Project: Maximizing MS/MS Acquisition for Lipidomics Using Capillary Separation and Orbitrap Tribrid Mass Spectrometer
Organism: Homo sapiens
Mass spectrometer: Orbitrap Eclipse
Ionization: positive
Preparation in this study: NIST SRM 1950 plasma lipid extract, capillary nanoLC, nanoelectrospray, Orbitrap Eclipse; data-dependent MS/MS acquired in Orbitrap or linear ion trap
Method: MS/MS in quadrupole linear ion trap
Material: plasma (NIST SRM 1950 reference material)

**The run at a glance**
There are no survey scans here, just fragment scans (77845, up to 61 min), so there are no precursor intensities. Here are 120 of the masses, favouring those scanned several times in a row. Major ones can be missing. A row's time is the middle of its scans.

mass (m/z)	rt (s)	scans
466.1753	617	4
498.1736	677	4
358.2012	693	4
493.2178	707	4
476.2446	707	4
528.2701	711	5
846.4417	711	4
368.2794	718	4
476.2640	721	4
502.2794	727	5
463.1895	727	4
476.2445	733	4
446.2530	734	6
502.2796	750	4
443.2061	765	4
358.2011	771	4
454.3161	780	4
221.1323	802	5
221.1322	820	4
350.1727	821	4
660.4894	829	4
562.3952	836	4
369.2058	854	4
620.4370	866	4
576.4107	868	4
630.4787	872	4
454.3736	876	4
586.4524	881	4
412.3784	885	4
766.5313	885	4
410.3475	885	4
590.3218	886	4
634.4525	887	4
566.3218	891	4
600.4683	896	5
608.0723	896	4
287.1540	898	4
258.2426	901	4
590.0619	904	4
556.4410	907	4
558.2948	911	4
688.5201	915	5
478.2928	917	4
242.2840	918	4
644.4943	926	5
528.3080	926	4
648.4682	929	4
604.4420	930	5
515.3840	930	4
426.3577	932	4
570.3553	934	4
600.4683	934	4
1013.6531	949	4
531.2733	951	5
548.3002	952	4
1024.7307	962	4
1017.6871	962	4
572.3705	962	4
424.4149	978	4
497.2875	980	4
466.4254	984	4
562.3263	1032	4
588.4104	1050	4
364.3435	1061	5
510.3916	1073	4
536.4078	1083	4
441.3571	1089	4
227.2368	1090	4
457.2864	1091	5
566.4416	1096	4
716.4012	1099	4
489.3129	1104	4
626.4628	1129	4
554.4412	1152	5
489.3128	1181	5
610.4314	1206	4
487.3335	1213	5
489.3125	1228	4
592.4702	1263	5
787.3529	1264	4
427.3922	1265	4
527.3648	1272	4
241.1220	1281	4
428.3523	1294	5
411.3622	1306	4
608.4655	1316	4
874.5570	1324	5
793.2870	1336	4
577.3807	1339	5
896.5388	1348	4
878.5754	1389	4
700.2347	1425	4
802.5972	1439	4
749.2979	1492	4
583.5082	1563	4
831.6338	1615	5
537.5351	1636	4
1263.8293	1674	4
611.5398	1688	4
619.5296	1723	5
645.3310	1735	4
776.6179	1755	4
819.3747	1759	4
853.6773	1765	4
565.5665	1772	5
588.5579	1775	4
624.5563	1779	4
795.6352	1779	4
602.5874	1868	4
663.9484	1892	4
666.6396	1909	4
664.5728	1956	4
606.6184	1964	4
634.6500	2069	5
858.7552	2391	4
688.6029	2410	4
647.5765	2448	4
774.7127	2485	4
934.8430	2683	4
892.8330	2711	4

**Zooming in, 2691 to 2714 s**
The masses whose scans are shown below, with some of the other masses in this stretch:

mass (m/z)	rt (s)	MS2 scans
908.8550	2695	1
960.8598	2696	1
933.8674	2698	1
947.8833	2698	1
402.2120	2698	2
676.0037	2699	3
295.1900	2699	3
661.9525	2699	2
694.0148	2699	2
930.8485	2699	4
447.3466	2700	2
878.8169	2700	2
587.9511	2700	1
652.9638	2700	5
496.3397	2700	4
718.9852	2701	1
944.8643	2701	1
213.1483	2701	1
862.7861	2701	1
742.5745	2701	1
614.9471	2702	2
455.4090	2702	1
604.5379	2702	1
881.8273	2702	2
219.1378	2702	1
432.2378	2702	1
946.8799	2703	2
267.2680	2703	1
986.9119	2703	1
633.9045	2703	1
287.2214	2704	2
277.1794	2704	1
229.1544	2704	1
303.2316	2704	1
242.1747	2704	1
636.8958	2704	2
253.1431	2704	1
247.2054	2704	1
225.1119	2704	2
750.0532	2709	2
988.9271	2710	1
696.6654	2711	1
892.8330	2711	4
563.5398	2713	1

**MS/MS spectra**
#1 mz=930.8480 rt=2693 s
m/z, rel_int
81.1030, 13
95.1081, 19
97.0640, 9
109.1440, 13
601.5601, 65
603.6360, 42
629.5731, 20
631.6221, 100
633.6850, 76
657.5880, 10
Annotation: Composition C59H112NO6+; not identified further. Estimated probability 0.92. Likely class: Glycerolipids.
Assigned peaks: 97.0640: C6H9O+; 629.5731: C41H75NO3+•

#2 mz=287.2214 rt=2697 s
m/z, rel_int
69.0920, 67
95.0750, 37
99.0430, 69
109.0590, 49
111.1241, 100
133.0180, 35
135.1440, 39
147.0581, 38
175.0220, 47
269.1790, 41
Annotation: Tentative composition C16H31O4+. Some main peaks are unassigned, so the spectrum may be mixed.

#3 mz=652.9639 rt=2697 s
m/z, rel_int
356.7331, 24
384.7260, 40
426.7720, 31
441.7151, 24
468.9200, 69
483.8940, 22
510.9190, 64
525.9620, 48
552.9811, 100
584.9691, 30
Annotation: Reads as inorganic or metal-containing ion. Estimated probability 0.65.

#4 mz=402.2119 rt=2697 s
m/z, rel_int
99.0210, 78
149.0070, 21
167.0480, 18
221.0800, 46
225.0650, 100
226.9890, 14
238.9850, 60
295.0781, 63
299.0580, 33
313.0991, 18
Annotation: Reads as siloxane background ion. This scan alone may not settle the call. Estimated probability 0.93.

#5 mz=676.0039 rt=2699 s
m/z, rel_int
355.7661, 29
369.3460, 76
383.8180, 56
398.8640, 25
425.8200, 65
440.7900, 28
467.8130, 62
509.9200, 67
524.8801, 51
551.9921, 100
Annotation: Reads as inorganic or metal-containing ion. Estimated probability 0.65.

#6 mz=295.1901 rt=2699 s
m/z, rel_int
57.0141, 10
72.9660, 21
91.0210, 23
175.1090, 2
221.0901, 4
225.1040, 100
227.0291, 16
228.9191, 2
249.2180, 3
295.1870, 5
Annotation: Reads as siloxane background ion. This scan alone may not settle the call. Estimated probability 0.93.

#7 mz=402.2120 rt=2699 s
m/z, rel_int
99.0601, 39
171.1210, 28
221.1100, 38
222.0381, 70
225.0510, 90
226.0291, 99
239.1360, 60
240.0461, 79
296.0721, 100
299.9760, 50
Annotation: Reads as siloxane background ion. This scan alone may not settle the call. Estimated probability 0.93.

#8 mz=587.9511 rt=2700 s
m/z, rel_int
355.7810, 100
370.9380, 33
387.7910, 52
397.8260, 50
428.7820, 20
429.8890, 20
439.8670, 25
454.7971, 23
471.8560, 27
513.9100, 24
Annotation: Reads as inorganic or metal-containing ion. Estimated probability 0.65.

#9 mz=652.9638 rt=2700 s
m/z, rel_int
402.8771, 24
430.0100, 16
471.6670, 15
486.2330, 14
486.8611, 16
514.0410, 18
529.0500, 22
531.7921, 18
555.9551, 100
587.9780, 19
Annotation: Reads as inorganic or metal-containing ion. Estimated probability 0.65.

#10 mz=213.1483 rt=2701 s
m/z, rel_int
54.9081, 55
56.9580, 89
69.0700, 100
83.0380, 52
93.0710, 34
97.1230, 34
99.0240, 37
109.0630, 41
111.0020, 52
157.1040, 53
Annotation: Tentative composition C12H21O3+. Some main peaks are unassigned, so the spectrum may be mixed.

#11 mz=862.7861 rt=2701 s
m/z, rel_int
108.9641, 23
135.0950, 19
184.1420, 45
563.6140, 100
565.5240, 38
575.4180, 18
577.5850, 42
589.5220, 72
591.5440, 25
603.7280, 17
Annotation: Composition C54H104NO6+; not identified further.

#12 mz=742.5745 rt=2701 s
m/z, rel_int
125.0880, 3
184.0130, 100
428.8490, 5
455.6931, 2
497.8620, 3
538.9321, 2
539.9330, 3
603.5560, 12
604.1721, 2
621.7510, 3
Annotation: Tentatively the lipid PC O-34:3 (C42H80NO7P, [M+H]+). Estimated probability 0.57.

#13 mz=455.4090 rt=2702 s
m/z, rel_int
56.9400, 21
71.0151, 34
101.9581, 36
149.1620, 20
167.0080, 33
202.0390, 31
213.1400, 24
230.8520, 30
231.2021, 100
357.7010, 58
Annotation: Tentative composition C28H55O4+. This scan alone may not settle the call. Some main peaks are unassigned, so the spectrum may be mixed.

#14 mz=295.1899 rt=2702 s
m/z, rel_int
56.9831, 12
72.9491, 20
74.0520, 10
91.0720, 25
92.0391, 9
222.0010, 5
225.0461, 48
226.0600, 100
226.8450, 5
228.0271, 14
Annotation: Reads as siloxane background ion. This scan alone may not settle the call. Estimated probability 0.93.

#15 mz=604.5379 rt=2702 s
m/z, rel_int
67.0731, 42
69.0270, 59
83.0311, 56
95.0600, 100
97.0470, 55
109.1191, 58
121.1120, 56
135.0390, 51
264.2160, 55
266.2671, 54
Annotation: Unknown.

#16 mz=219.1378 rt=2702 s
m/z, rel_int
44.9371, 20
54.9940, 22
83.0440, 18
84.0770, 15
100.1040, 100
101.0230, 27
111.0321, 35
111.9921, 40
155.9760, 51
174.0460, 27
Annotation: No annotation.

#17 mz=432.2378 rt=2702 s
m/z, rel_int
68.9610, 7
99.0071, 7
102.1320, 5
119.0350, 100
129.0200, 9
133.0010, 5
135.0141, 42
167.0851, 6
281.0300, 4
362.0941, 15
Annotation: Unknown.

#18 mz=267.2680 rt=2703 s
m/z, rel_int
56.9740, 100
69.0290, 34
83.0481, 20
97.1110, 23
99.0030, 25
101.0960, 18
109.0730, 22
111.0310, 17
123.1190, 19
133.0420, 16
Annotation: Unassigned.

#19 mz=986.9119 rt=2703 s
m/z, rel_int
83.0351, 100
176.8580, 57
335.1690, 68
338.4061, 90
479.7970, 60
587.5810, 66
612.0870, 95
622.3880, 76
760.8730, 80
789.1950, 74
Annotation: Tentative composition C63H120NO6+. Some main peaks are unassigned, so the spectrum may be mixed.

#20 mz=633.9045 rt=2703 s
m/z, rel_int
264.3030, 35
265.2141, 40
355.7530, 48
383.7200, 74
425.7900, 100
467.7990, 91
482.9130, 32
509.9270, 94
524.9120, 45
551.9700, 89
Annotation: Reads as inorganic or metal-containing ion. Estimated probability 0.65.

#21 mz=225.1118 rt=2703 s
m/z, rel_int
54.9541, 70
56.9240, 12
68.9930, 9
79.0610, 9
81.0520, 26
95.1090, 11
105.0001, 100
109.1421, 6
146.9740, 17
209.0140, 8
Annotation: Composition C12H17O4+; not identified further. This scan alone may not settle the call.

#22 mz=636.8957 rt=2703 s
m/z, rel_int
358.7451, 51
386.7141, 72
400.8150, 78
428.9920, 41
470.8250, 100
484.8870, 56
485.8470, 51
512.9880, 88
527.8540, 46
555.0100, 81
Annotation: Reads as inorganic or metal-containing ion. Estimated probability 0.65.

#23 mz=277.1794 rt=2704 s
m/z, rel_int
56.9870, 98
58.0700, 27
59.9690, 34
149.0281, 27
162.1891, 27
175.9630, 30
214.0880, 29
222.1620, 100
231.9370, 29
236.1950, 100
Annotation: Tentative composition C17H25O3+. This ion alone may not settle the call. Some main peaks are unassigned, so the spectrum may be mixed.

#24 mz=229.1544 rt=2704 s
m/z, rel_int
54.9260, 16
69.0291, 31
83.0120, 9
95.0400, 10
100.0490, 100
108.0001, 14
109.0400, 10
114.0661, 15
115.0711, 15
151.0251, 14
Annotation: Tentative composition C11H21N2O3+. This scan alone may not settle the call. Some main peaks are unassigned, so the spectrum may be mixed.

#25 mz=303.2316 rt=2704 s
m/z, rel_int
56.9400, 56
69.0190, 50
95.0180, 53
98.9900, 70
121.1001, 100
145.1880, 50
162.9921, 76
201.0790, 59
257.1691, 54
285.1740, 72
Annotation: Tentative composition C20H31O2+. Some main peaks are unassigned, so the spectrum may be mixed.

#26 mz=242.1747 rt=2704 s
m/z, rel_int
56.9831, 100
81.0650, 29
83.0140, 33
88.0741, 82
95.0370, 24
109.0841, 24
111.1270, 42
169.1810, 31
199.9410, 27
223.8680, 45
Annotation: Not annotated.

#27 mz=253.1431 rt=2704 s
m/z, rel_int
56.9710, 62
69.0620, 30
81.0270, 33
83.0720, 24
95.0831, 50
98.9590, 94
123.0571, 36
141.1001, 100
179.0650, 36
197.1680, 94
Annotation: No confident match or formula.

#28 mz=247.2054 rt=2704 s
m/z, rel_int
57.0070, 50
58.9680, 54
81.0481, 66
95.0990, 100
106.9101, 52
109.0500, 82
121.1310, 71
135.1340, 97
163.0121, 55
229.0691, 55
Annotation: No confident match or formula.

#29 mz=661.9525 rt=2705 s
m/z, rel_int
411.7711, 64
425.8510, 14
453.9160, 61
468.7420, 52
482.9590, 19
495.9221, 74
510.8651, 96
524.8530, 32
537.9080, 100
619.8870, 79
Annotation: Reads as inorganic or metal-containing ion. Estimated probability 0.65.

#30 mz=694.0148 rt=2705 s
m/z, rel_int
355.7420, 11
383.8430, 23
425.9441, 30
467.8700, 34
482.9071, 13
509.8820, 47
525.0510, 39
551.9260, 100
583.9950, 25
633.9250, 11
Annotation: Reads as inorganic or metal-containing ion. Estimated probability 0.65.

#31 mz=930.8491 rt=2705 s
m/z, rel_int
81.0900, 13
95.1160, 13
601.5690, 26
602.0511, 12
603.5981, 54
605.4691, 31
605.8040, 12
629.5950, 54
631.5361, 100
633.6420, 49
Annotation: Tentative composition C59H112NO6+.

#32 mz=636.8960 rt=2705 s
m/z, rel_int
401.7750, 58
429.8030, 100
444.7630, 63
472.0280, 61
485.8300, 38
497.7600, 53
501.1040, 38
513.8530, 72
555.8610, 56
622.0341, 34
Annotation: Reads as inorganic or metal-containing ion. Estimated probability 0.65.

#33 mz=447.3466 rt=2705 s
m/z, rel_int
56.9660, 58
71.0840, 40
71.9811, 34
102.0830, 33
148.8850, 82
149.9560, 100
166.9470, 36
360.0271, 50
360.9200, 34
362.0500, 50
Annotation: Tentative composition C28H47O4+. Some main peaks are unassigned, so the spectrum may be mixed.

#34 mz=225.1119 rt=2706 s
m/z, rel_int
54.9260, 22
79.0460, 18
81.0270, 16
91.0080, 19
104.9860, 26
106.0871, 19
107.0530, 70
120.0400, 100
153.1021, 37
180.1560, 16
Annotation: Composition C12H17O4+; not identified further. This scan alone may not settle the call. Some main peaks are unassigned, so the spectrum may be mixed.

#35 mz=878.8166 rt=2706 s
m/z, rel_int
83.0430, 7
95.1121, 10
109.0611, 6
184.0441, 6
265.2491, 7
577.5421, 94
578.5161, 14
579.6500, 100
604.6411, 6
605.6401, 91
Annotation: Tentative composition C55H108NO6+.

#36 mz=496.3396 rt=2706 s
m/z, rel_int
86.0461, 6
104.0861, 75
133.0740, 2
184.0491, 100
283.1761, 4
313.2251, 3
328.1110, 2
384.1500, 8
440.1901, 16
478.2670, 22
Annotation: Composition C24H51NO7P+; not identified further. This scan alone may not settle the call.

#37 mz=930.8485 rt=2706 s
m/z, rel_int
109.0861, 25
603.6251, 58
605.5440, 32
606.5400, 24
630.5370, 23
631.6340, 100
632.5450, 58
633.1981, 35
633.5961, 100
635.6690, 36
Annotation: Tentative composition C59H112NO6+.

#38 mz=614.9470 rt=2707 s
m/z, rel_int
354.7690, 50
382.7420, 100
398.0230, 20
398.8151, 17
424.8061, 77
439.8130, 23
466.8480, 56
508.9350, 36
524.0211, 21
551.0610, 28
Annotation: Reads as inorganic or metal-containing ion. Estimated probability 0.65.

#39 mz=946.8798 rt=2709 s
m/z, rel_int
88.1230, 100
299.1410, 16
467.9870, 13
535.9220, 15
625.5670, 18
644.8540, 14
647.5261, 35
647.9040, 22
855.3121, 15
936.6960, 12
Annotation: Tentative composition C60H116NO6+. Some main peaks are unassigned, so the spectrum may be mixed.

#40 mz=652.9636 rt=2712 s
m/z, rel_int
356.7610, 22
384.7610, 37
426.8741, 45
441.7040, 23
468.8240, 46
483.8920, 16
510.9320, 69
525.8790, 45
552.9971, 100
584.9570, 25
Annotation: Reads as inorganic or metal-containing ion. Estimated probability 0.65.

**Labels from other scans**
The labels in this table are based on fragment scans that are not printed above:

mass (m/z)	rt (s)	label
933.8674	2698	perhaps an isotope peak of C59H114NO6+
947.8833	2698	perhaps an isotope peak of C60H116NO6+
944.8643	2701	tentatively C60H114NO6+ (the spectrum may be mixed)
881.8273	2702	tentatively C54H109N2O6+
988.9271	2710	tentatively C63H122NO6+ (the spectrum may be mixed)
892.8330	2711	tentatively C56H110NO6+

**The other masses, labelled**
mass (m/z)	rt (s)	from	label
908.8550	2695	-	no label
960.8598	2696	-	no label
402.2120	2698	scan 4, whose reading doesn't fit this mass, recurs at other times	no label (perhaps background, or a peak's tail)
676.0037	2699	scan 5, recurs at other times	probably an inorganic or metal-containing ion (perhaps background, or a peak's tail)
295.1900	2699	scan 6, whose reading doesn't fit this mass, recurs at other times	no label (perhaps background, or a peak's tail)
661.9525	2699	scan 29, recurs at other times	probably an inorganic or metal-containing ion (perhaps background, or a peak's tail)
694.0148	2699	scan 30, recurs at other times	probably an inorganic or metal-containing ion (perhaps background, or a peak's tail)
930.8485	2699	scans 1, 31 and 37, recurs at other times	C59H112NO6+ (perhaps background, or a peak's tail)
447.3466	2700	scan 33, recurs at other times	tentatively C28H47O4+ (the spectrum may be mixed) (perhaps background, or a peak's tail)
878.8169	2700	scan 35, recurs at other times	tentatively C55H108NO6+ (perhaps background, or a peak's tail)
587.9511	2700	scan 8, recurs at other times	probably an inorganic or metal-containing ion (perhaps background, or a peak's tail)
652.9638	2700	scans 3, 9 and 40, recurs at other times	probably an inorganic or metal-containing ion (perhaps background, or a peak's tail)
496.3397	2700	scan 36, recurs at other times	probably C24H51NO7P+ (perhaps background, or a peak's tail)
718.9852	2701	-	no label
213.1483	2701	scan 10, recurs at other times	tentatively C12H21O3+ (the spectrum may be mixed) (perhaps background, or a peak's tail)
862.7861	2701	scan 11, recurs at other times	probably C54H104NO6+ (perhaps background, or a peak's tail)
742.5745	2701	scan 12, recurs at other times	tentatively PC O-34:3, C42H80NO7P [M+H]+ (perhaps background, or a peak's tail)
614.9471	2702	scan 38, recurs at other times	probably an inorganic or metal-containing ion (perhaps background, or a peak's tail)
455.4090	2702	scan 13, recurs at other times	tentatively C28H55O4+ (the spectrum may be mixed) (perhaps background, or a peak's tail)
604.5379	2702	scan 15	no label
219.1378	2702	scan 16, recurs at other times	no label (perhaps background, or a peak's tail)
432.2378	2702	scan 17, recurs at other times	no label (perhaps background, or a peak's tail)
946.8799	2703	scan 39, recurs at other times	tentatively C60H116NO6+ (the spectrum may be mixed) (perhaps background, or a peak's tail)
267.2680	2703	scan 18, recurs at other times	no label (perhaps background, or a peak's tail)
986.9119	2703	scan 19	tentatively C63H120NO6+ (the spectrum may be mixed)
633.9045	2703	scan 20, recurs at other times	probably an inorganic or metal-containing ion (perhaps background, or a peak's tail)
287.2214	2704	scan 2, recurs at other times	tentatively C16H31O4+ (the spectrum may be mixed) (perhaps background, or a peak's tail)
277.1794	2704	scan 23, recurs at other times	tentatively C17H25O3+ (the spectrum may be mixed) (perhaps background, or a peak's tail)
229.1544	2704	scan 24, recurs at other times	tentatively C11H21N2O3+ (the spectrum may be mixed) (perhaps background, or a peak's tail)
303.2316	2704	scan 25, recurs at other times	tentatively C20H31O2+ (the spectrum may be mixed) (perhaps background, or a peak's tail)
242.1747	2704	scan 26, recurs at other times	no label (perhaps background, or a peak's tail)
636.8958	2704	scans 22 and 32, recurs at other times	probably an inorganic or metal-containing ion (perhaps background, or a peak's tail)
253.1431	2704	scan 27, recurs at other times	no label (perhaps background, or a peak's tail)
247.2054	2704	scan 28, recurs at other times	no label (perhaps background, or a peak's tail)
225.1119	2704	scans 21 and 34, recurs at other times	probably C12H17O4+ (perhaps background, or a peak's tail)
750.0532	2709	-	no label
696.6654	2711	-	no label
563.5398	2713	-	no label